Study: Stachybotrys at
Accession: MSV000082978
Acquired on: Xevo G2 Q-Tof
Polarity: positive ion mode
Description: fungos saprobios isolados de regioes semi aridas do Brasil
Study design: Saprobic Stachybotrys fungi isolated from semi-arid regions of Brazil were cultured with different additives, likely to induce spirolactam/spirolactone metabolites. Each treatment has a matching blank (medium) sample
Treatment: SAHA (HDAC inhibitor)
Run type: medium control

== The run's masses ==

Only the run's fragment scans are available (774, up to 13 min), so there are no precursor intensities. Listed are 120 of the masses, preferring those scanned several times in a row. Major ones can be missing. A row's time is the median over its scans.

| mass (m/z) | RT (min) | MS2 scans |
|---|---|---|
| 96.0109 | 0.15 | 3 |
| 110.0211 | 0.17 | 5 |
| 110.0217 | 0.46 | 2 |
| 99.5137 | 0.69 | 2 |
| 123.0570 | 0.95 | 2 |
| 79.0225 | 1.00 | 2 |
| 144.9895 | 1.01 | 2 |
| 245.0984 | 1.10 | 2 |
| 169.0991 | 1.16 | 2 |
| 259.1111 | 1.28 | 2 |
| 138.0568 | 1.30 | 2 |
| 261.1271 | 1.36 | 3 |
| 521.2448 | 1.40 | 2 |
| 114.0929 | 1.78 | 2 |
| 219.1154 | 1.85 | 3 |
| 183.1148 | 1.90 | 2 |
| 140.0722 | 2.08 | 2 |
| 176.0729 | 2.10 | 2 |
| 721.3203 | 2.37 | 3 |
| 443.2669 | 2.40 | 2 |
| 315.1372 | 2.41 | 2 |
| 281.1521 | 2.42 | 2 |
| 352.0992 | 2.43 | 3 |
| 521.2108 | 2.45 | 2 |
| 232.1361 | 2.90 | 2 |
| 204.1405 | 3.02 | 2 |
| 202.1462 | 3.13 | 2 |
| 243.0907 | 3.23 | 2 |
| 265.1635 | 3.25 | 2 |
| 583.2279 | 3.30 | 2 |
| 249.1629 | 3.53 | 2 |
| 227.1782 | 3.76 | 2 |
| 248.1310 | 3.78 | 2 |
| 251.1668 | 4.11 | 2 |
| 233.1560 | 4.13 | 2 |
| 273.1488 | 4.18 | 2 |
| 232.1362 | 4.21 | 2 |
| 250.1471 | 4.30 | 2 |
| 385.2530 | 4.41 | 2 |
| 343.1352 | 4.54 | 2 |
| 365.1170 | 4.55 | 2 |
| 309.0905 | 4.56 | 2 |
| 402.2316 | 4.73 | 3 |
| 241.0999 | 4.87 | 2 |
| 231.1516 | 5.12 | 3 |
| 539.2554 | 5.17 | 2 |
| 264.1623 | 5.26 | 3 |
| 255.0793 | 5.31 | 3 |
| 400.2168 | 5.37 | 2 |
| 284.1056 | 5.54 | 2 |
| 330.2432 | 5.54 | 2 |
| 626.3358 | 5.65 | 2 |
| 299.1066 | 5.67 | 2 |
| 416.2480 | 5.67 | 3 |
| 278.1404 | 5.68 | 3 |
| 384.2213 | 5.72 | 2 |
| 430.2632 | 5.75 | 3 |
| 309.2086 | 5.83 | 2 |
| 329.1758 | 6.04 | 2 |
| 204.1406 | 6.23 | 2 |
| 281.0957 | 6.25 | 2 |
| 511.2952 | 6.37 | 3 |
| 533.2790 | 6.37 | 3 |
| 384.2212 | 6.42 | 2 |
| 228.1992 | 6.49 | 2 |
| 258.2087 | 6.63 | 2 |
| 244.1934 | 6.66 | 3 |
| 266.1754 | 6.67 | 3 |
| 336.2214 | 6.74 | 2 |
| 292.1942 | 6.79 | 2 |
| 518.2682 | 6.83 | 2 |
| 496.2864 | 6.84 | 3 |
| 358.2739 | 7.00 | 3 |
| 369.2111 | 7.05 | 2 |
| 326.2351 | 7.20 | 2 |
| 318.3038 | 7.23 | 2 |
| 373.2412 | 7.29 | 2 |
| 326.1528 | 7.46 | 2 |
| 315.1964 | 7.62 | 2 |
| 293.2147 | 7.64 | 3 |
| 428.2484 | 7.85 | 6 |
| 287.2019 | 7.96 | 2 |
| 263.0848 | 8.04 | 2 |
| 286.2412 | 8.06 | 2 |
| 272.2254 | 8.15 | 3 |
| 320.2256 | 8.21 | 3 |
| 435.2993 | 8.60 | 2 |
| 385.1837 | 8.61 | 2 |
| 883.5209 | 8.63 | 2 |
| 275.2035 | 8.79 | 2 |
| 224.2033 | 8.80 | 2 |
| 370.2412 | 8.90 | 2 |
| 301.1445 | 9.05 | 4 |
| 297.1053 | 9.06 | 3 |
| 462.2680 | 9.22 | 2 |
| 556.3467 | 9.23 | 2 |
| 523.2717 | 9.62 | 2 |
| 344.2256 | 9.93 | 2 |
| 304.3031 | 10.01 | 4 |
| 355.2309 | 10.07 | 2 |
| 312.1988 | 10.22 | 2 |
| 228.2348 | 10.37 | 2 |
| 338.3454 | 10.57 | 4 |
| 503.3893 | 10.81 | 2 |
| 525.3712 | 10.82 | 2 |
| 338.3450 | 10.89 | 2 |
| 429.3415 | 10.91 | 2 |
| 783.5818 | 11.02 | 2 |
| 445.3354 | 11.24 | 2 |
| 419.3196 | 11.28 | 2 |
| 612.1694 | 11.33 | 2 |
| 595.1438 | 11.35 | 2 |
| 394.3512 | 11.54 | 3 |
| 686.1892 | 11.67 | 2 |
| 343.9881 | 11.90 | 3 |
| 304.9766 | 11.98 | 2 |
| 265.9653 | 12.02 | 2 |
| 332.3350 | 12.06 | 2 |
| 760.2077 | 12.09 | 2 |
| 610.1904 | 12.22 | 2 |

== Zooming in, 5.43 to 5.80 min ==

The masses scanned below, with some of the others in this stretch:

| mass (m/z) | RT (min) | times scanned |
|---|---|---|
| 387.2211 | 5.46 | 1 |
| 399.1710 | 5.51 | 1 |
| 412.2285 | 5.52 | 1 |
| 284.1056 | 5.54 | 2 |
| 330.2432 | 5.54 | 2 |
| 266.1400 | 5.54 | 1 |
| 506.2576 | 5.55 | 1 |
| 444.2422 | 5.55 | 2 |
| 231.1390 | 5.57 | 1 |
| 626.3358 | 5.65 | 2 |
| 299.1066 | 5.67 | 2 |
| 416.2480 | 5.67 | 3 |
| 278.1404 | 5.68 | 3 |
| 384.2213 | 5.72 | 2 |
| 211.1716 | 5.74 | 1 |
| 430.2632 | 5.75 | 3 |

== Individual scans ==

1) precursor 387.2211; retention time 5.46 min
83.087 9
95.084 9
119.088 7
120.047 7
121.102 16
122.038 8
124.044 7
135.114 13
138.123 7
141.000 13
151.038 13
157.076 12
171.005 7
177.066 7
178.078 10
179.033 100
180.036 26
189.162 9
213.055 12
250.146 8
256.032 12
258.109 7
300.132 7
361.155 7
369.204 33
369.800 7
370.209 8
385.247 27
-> Likely formula C23H30O5 ([M+H]+, ion C23H31O5+). Confidence 0.83.
Peak assignments: 95.084: C7H11+; 151.038: C8H7O3+; 178.078: C14H10+•; 179.033: C9H7O4+; 189.162: C14H21+ (loss of C9H10O5); 213.055: C13H9O3+ (loss of C10H22O2); 369.204: C23H29O4+ (loss of H2O)
Structure candidates for C23H30O5 [M+H]+, most likely first: Stachybotrydial, CC1CCC2C(C)(C)C(O)CCC2(C)C12Cc1c(O)cc(C=O)c(C=O)c1O2 0.19; Stachartin B, CC1CCC2C(C)(C)C(O)CCC2(C)C12Cc1c(O)cc3c(c1O2)C(=O)OC3 0.06; Stachybotrane A, CC1CCC2C(C)(C)C(O)CCC2(C)C12Cc1c(O)cc3c(c1O2)COC3=O 0.05; none of these 0.70

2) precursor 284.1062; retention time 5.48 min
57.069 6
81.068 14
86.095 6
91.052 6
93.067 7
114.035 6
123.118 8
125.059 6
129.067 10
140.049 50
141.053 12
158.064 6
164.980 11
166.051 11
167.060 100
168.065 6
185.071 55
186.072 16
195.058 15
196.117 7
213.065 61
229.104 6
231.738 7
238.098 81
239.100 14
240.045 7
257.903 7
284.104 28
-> Likely formula C15H13N3O3 ([M+H]+, ion C15H14N3O3+). Confidence 0.92.
Peak assignments: 125.059: C7H9O2+ (loss of C8H5N3O); 140.049: C10H6N+ (loss of C5H8N2O3); 166.051: C11H6N2+•; 167.060: C11H7N2+ (loss of C4H7NO3); 185.071: C11H9N2O+ (loss of C4H5NO2); 213.065: C12H9N2O2+ (loss of C3H5NO); 238.098: C14H12N3O+ (loss of CH2O2); 284.104: C15H14N3O3+ (precursor)
Structure candidates for C15H13N3O3 [M+H]+, most likely first: 2-(9H-pyrido[3,4-b]indole-3-carbonylamino)propanoic acid, CC(NC(=O)c1cc2c(cn1)[nH]c1ccccc12)C(=O)O 0.51; CC(NC(=O)c1nccc2c1[nH]c1ccccc12)C(=O)O (in silico) 0.08; none of these 0.41

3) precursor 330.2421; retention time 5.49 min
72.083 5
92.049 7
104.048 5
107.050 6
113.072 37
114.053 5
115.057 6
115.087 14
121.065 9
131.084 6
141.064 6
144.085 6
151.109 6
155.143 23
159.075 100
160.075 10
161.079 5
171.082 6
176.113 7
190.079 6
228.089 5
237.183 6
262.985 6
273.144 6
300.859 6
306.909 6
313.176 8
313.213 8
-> Likely formula C16H31N3O4 ([M+H]+, ion C16H32N3O4+). Confidence 0.90.
Peak assignments: 92.049: C6H6N+; 104.048: C7H6N+; 107.050: C7H7O+; 113.072: C5H9N2O+; 115.087: C5H11N2O+; 121.065: C8H9O+; 155.143: C10H19O+ (loss of C6H13N3O3); 159.075: C6H11N2O3+ (loss of C10H21NO); 160.075: C10H10NO+; 313.213: C16H29N2O4+ (loss of NH3)
Structure candidates for C16H31N3O4 [M+H]+, most likely first: 5-(carbamoylamino)-2-(decanoylamino)pentanoic acid, CCCCCCCCCC(=O)NC(CCCNC(N)=O)C(=O)O (in silico) 0.14; none of these 0.86

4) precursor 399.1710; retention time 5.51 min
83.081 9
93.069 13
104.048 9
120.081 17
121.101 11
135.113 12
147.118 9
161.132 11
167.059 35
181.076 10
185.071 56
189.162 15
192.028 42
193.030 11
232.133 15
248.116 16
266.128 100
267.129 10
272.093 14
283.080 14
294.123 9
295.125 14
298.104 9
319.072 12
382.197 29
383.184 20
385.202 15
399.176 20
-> Likely formula C20H22N4O5 ([M+H]+, ion C20H23N4O5+). This scan alone may not settle the call. Confidence 0.85.
Peak assignments: 104.048: C7H6N+; 120.081: C8H10N+; 121.101: C9H13+; 135.113: C5H15N2O2+; 147.118: C11H15+; 161.132: C12H17+; 167.059: C11H7N2+; 181.076: C12H9N2+; 185.071: C11H9N2O+; 192.028: C9H6NO4+; 232.133: C14H18NO2+ (loss of C6H5N3O3); 248.116: C16H14N3+ (loss of C4H9NO5); 266.128: C16H16N3O+ (loss of C4H7NO4); 272.093: C15H14NO4+ (loss of C5H9N3O); 294.123: C17H16N3O2+ (loss of C3H7NO3)
Structure candidates for C20H22N4O5 [M+H]+, most likely first: CC(C)C(NC(=O)c1cc2c(cn1)[nH]c1ccccc12)C(=O)NC(CO)C(=O)O (in silico) 0.17; none of these 0.83

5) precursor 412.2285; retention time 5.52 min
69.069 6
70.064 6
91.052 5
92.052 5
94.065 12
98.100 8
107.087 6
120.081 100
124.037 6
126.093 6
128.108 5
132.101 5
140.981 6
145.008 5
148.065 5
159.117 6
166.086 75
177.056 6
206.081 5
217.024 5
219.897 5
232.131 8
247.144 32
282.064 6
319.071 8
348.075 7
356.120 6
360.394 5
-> Low-mass fragments fit 159.117 C12H15+, 128.108 C7H14NO+, 120.081 C8H10N+, 94.065 C6H8N+, 70.064 C4H8N+, 69.069 C5H9+. Commonly read as 120.081 (phenylalanine immonium), though other structures fit. Ranked ion formulas (unconfirmed): C21H35NO5P+, score 0.12.

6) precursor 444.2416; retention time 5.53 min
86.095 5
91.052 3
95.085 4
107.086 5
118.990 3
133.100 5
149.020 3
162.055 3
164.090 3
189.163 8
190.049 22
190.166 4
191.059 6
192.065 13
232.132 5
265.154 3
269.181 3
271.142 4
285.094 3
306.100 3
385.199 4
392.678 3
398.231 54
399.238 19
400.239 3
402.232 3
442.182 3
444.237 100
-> Likely formula C25H33NO6 ([M+H]+, ion C25H34NO6+). Confidence 0.77.
Peak assignments: 95.085: C7H11+; 107.086: C8H11+; 162.055: C9H8NO2+; 164.090: C6H14NO4+; 189.163: C14H21+; 190.049: C10H8NO3+; 191.059: C10H9NO3+•; 192.065: C10H10NO3+; 232.132: C14H18NO2+; 385.199: C23H29O5+ (loss of C2H5NO); 398.231: C24H32NO4+ (loss of CH2O2); 399.238: C24H33NO4+•; 444.237: C25H34NO6+ (precursor)

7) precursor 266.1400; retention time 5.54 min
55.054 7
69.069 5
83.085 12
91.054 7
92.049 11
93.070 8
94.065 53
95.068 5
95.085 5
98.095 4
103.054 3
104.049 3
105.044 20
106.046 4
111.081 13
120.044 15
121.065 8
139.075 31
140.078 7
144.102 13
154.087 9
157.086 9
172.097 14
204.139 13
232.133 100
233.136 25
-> Best ion formula, uncertain: C14H20NO4+. Confidence 0.88.
Peak assignments: 55.054: C4H7+; 69.069: C5H9+ (loss of C9H11NO4); 83.085: C6H11+ (loss of C8H9NO4); 91.054: C7H7+ (loss of C7H13NO4); 92.049: C6H6N+ (loss of C8H14O4); 93.070: C7H9+ (loss of C7H11NO4); 94.065: C6H8N+ (loss of C8H12O4); 95.085: C7H11+ (loss of C7H9NO4); 111.081: C7H11O+ (loss of C7H9NO3); 120.044: C7H6NO+ (loss of C7H14O3); 121.065: C8H9O+ (loss of C6H11NO3); 139.075: C8H11O2+ (loss of C6H9NO2); 144.102: C7H14NO2+ (loss of C7H6O2); 154.087: C8H12NO2+ (loss of C6H8O2); 157.086: C8H13O3+ (loss of C6H7NO); 172.097: C8H14NO3+ (loss of C6H6O); 204.139: C13H18NO+ (loss of CH2O3)

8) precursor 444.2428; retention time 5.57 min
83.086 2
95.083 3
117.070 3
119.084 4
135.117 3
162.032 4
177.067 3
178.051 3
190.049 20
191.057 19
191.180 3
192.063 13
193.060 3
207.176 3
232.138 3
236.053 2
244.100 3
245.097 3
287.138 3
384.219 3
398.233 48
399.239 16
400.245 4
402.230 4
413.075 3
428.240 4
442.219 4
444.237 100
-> Tentatively Stachybotrin H, CC1CCC2C(C)(C)C(O)CCC2(C)C12Cc1c(O)cc3c(c1O2)CN(CC(=O)O)C3=O or a related isomer (C25H33NO6, [M+H]+). Confidence 0.51.
Peak assignments: 83.086: C6H11+; 117.070: C9H9+; 135.117: C10H15+; 190.049: C10H8NO3+; 191.057: C10H9NO3+•; 191.180: C14H23+; 398.233: C24H32NO4+ (loss of CH2O2); 444.237: C25H34NO6+ (precursor)
Structure candidates for C25H33NO6 [M+H]+, most likely first: Stachybotrin H, CC1CCC2C(C)(C)C(O)CCC2(C)C12Cc1c(O)cc3c(c1O2)CN(CC(=O)O)C3=O 0.37; CC1CCC2C(C)(C)C(O)CCC23Oc2c(c(O)cc4c2CN(CC(=O)O)C4=O)CC13C 0.11; none of these 0.52

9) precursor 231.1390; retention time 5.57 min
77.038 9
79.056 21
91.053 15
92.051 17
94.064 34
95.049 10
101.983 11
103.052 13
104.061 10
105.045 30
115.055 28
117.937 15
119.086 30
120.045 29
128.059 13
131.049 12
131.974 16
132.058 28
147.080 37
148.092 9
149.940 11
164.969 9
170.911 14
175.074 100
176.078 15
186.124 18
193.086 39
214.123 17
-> Best ion formula, uncertain: C15H19O2+. Much of the strong signal is not assigned to this ion.

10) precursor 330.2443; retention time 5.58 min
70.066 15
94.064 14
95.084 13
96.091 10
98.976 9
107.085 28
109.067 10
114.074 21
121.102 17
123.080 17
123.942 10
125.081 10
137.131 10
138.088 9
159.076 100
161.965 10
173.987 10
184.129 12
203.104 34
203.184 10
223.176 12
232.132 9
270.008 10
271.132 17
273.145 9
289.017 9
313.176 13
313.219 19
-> Best ion formula, uncertain: C16H32N3O4+. This scan alone may not settle the call.

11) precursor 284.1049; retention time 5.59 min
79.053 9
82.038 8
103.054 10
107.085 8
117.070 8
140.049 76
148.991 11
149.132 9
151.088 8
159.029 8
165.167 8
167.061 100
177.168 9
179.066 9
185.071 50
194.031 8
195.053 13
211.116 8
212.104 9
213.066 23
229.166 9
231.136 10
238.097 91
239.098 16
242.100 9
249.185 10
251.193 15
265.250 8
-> Likely formula C15H13N3O3 ([M+H]+, ion C15H14N3O3+). Confidence 0.98.
Peak assignments: 103.054: C8H7+ (loss of C7H7N3O3); 117.070: C9H9+ (loss of C6H5N3O3); 140.049: C10H6N+ (loss of C5H8N2O3); 167.061: C11H7N2+ (loss of C4H7NO3); 185.071: C11H9N2O+ (loss of C4H5NO2); 213.066: C12H9N2O2+ (loss of C3H5NO); 238.097: C14H12N3O+ (loss of CH2O2)
Structure candidates for C15H13N3O3 [M+H]+, most likely first: 2-(9H-pyrido[3,4-b]indole-3-carbonylamino)propanoic acid, CC(NC(=O)c1cc2c(cn1)[nH]c1ccccc12)C(=O)O 0.38; methyl 2-(9H-pyrido[3,4-b]indole-3-carbonylamino)acetate, COC(=O)CNC(=O)c1cc2c(cn1)[nH]c1ccccc12 0.07; none of these 0.55

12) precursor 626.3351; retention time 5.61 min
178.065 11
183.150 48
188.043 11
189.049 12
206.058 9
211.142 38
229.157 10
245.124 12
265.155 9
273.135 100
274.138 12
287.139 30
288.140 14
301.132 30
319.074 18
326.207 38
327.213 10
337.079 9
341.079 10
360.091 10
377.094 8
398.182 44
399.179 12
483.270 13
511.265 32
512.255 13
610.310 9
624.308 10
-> Likely formula C31H43N7O7 ([M+H]+, ion C31H44N7O7+). Confidence 0.90.
Peak assignments: 178.065: C13H8N+; 229.157: C16H21O+; 245.124: C9H17N4O4+; 265.155: C14H21N2O3+; 273.135: C14H17N4O2+; 287.139: C16H19N2O3+; 301.132: C20H17N2O+; 337.079: C13H13N4O7+; 360.091: C15H14N5O6+; 398.182: C20H24N5O4+; 512.255: C29H32N6O3+•

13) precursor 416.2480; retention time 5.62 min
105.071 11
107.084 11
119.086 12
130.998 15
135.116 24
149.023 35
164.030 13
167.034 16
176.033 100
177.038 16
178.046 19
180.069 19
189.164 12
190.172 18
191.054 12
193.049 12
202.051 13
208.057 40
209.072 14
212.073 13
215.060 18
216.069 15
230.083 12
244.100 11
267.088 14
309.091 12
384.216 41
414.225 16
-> Best ion formula, uncertain: C24H34NO5+. This scan alone may not settle the call. Confidence 0.82.
Peak assignments: 107.084: C8H11+; 119.086: C9H11+; 130.998: C4H3O5+; 135.116: C10H15+; 149.023: C8H5O3+; 167.034: C8H7O4+; 176.033: C9H6NO3+; 189.164: C14H21+; 190.172: C14H22+•; 193.049: C10H9O4+; 384.216: C23H30NO4+ (loss of CH4O)

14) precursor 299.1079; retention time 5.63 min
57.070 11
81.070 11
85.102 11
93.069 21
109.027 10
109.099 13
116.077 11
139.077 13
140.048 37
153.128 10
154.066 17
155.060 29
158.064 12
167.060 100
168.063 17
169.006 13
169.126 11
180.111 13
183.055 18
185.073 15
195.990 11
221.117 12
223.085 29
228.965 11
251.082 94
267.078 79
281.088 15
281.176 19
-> Precursor loses CH4O to 267.078. Low-mass fragments fit 93.069 C7H9+, 85.102 C6H13+, 81.070 C6H9+, 57.070 C4H9+.

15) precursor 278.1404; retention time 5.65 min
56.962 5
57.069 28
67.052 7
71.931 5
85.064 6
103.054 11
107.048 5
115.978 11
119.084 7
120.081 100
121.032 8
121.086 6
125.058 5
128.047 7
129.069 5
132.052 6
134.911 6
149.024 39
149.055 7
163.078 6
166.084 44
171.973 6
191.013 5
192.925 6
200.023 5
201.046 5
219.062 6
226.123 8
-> Likely formula C15H19NO4 ([M+H]+, ion C15H20NO4+). Confidence 0.91.
Peak assignments: 57.069: C4H9+; 85.064: C5H9O+ (loss of C10H11NO3); 103.054: C8H7+ (loss of C7H13NO4); 120.081: C8H10N+ (loss of C7H10O4); 125.058: C7H9O2+ (loss of C8H11NO2); 129.069: C10H9+ (loss of C5H11NO4); 149.024: C8H5O3+ (loss of C7H15NO)

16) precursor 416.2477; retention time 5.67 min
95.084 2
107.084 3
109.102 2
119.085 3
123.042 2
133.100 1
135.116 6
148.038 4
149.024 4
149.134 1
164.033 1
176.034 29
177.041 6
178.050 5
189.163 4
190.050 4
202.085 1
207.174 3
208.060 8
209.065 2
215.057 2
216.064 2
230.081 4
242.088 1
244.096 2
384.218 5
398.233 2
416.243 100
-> Likely formula C24H33NO5 ([M+H]+, ion C24H34NO5+). Confidence 0.90.
Peak assignments: 95.084: C7H11+; 107.084: C8H11+; 109.102: C8H13+; 119.085: C9H11+; 133.100: C10H13+; 135.116: C10H15+; 148.038: C8H6NO2+; 149.024: C8H5O3+; 164.033: C8H6NO3+; 176.034: C9H6NO3+; 177.041: C9H7NO3+•; 178.050: C9H8NO3+; 189.163: C14H21+; 190.050: C10H8NO3+; 202.085: C12H12NO2+; 207.174: C14H23O+; 208.060: C10H10NO4+; 216.064: C12H10NO3+; 230.081: C13H12NO3+ (loss of C11H22O2); 244.096: C14H14NO3+ (loss of C10H20O2); 384.218: C23H30NO4+ (loss of CH4O); 398.233: C24H32NO4+ (loss of H2O); 416.243: C24H34NO5+ (precursor)
Structure candidates for C24H33NO5 [M+H]+, most likely first: COC1NC(=O)c2cc(O)c3c(c21)OC1(C3)C(C)CCC2C(C)(C)C(O)CCC21C (in silico) 0.13; COC1NC(=O)c2cc(O)c3c(c21)OC12CCC(O)C(C)(C)C1CCC(C)C2(C)C3 0.05; none of these 0.82

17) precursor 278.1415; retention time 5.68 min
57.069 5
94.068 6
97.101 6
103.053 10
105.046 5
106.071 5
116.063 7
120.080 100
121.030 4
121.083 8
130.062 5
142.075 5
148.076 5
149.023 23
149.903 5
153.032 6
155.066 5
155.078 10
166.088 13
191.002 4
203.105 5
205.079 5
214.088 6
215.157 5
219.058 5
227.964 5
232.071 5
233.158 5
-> Likely formula C15H19NO4 ([M+H]+, ion C15H20NO4+). Confidence 0.96.
Peak assignments: 57.069: C4H9+; 97.101: C7H13+ (loss of C8H7NO4); 120.080: C8H10N+ (loss of C7H10O4); 148.076: C9H10NO+ (loss of C6H10O3); 149.023: C8H5O3+ (loss of C7H15NO); 203.105: C13H15O2+ (loss of C2H5NO2)

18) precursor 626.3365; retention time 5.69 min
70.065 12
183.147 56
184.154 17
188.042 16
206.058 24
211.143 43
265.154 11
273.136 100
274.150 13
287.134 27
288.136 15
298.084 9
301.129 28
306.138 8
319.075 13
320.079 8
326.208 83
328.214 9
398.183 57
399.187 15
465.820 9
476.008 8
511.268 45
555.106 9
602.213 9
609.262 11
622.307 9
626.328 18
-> Likely formula C31H43N7O7 ([M+H]+, ion C31H44N7O7+). Confidence 0.90.
Peak assignments: 70.065: C4H8N+; 184.154: C8H18N5+; 211.143: C11H19N2O2+; 265.154: C14H21N2O3+; 273.136: C19H17N2+; 274.150: C10H20N5O4+; 287.134: C11H19N4O5+; 306.138: C10H20N5O6+; 398.183: C20H24N5O4+; 626.328: C31H44N7O7+ (precursor)

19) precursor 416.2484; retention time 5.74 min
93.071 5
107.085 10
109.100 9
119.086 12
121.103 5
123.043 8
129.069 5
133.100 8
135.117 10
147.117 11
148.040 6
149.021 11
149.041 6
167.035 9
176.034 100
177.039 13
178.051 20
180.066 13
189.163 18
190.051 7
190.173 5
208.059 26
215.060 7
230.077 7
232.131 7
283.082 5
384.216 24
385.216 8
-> Likely formula C24H33NO5 ([M+H]+, ion C24H34NO5+). Confidence 0.89.
Peak assignments: 107.085: C8H11+; 119.086: C9H11+; 123.043: C7H7O2+; 129.069: C10H9+; 135.117: C10H15+; 147.117: C11H15+; 148.040: C8H6NO2+; 176.034: C9H6NO3+; 178.051: C9H8NO3+; 180.066: C9H10NO3+; 189.163: C14H21+; 208.059: C10H10NO4+; 232.131: C14H18NO2+ (loss of C10H16O3); 384.216: C23H30NO4+ (loss of CH4O)
Structure candidates for C24H33NO5 [M+H]+, most likely first: COC1NC(=O)c2cc(O)c3c(c21)OC1(C3)C(C)CCC2C(C)(C)C(O)CCC21C (in silico) 0.13; COC1NC(=O)c2cc(O)c3c(c21)OC12CCC(O)C(C)(C)C1CCC(C)C2(C)C3 0.05; none of these 0.82

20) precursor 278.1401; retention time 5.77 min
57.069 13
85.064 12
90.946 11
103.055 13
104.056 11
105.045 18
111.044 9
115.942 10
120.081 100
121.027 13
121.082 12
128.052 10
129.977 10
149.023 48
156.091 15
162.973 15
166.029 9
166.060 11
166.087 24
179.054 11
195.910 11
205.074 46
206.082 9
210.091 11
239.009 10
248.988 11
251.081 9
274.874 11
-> Best ion formula, uncertain: C15H20NO4+. Confidence 0.59.
Peak assignments: 57.069: C4H9+; 85.064: C5H9O+ (loss of C10H11NO3); 103.055: C8H7+ (loss of C7H13NO4); 111.044: C6H7O2+ (loss of C9H13NO2); 120.081: C8H10N+ (loss of C7H10O4); 149.023: C8H5O3+ (loss of C7H15NO); 205.074: C11H11NO3+•; 206.082: C11H12NO3+ (loss of C4H8O); 210.091: C14H12NO+

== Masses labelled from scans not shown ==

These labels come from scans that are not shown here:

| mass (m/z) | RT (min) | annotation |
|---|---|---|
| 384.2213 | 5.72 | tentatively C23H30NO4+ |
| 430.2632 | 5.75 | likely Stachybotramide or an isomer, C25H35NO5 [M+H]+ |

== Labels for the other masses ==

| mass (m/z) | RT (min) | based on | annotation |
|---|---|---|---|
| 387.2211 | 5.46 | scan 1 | probably C23H30O5 [M+H]+ |
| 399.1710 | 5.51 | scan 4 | probably C20H22N4O5 [M+H]+ |
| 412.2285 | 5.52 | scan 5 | unknown |
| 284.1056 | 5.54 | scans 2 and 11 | probably C15H13N3O3 [M+H]+ |
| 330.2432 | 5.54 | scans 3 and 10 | probably C16H31N3O4 [M+H]+ |
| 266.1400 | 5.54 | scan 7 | tentatively C14H20NO4+ |
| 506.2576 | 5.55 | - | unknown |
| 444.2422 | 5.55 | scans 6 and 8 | tentatively Stachybotrin H or an isomer, C25H33NO6 [M+H]+ |
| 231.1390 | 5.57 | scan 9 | tentatively C15H19O2+ (the spectrum may be mixed) |
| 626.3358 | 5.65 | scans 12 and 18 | probably C31H43N7O7 [M+H]+ |
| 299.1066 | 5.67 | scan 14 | unknown |
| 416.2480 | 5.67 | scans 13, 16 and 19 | probably C24H33NO5 [M+H]+ |
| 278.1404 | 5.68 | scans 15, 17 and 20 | probably C15H19NO4 [M+H]+ |
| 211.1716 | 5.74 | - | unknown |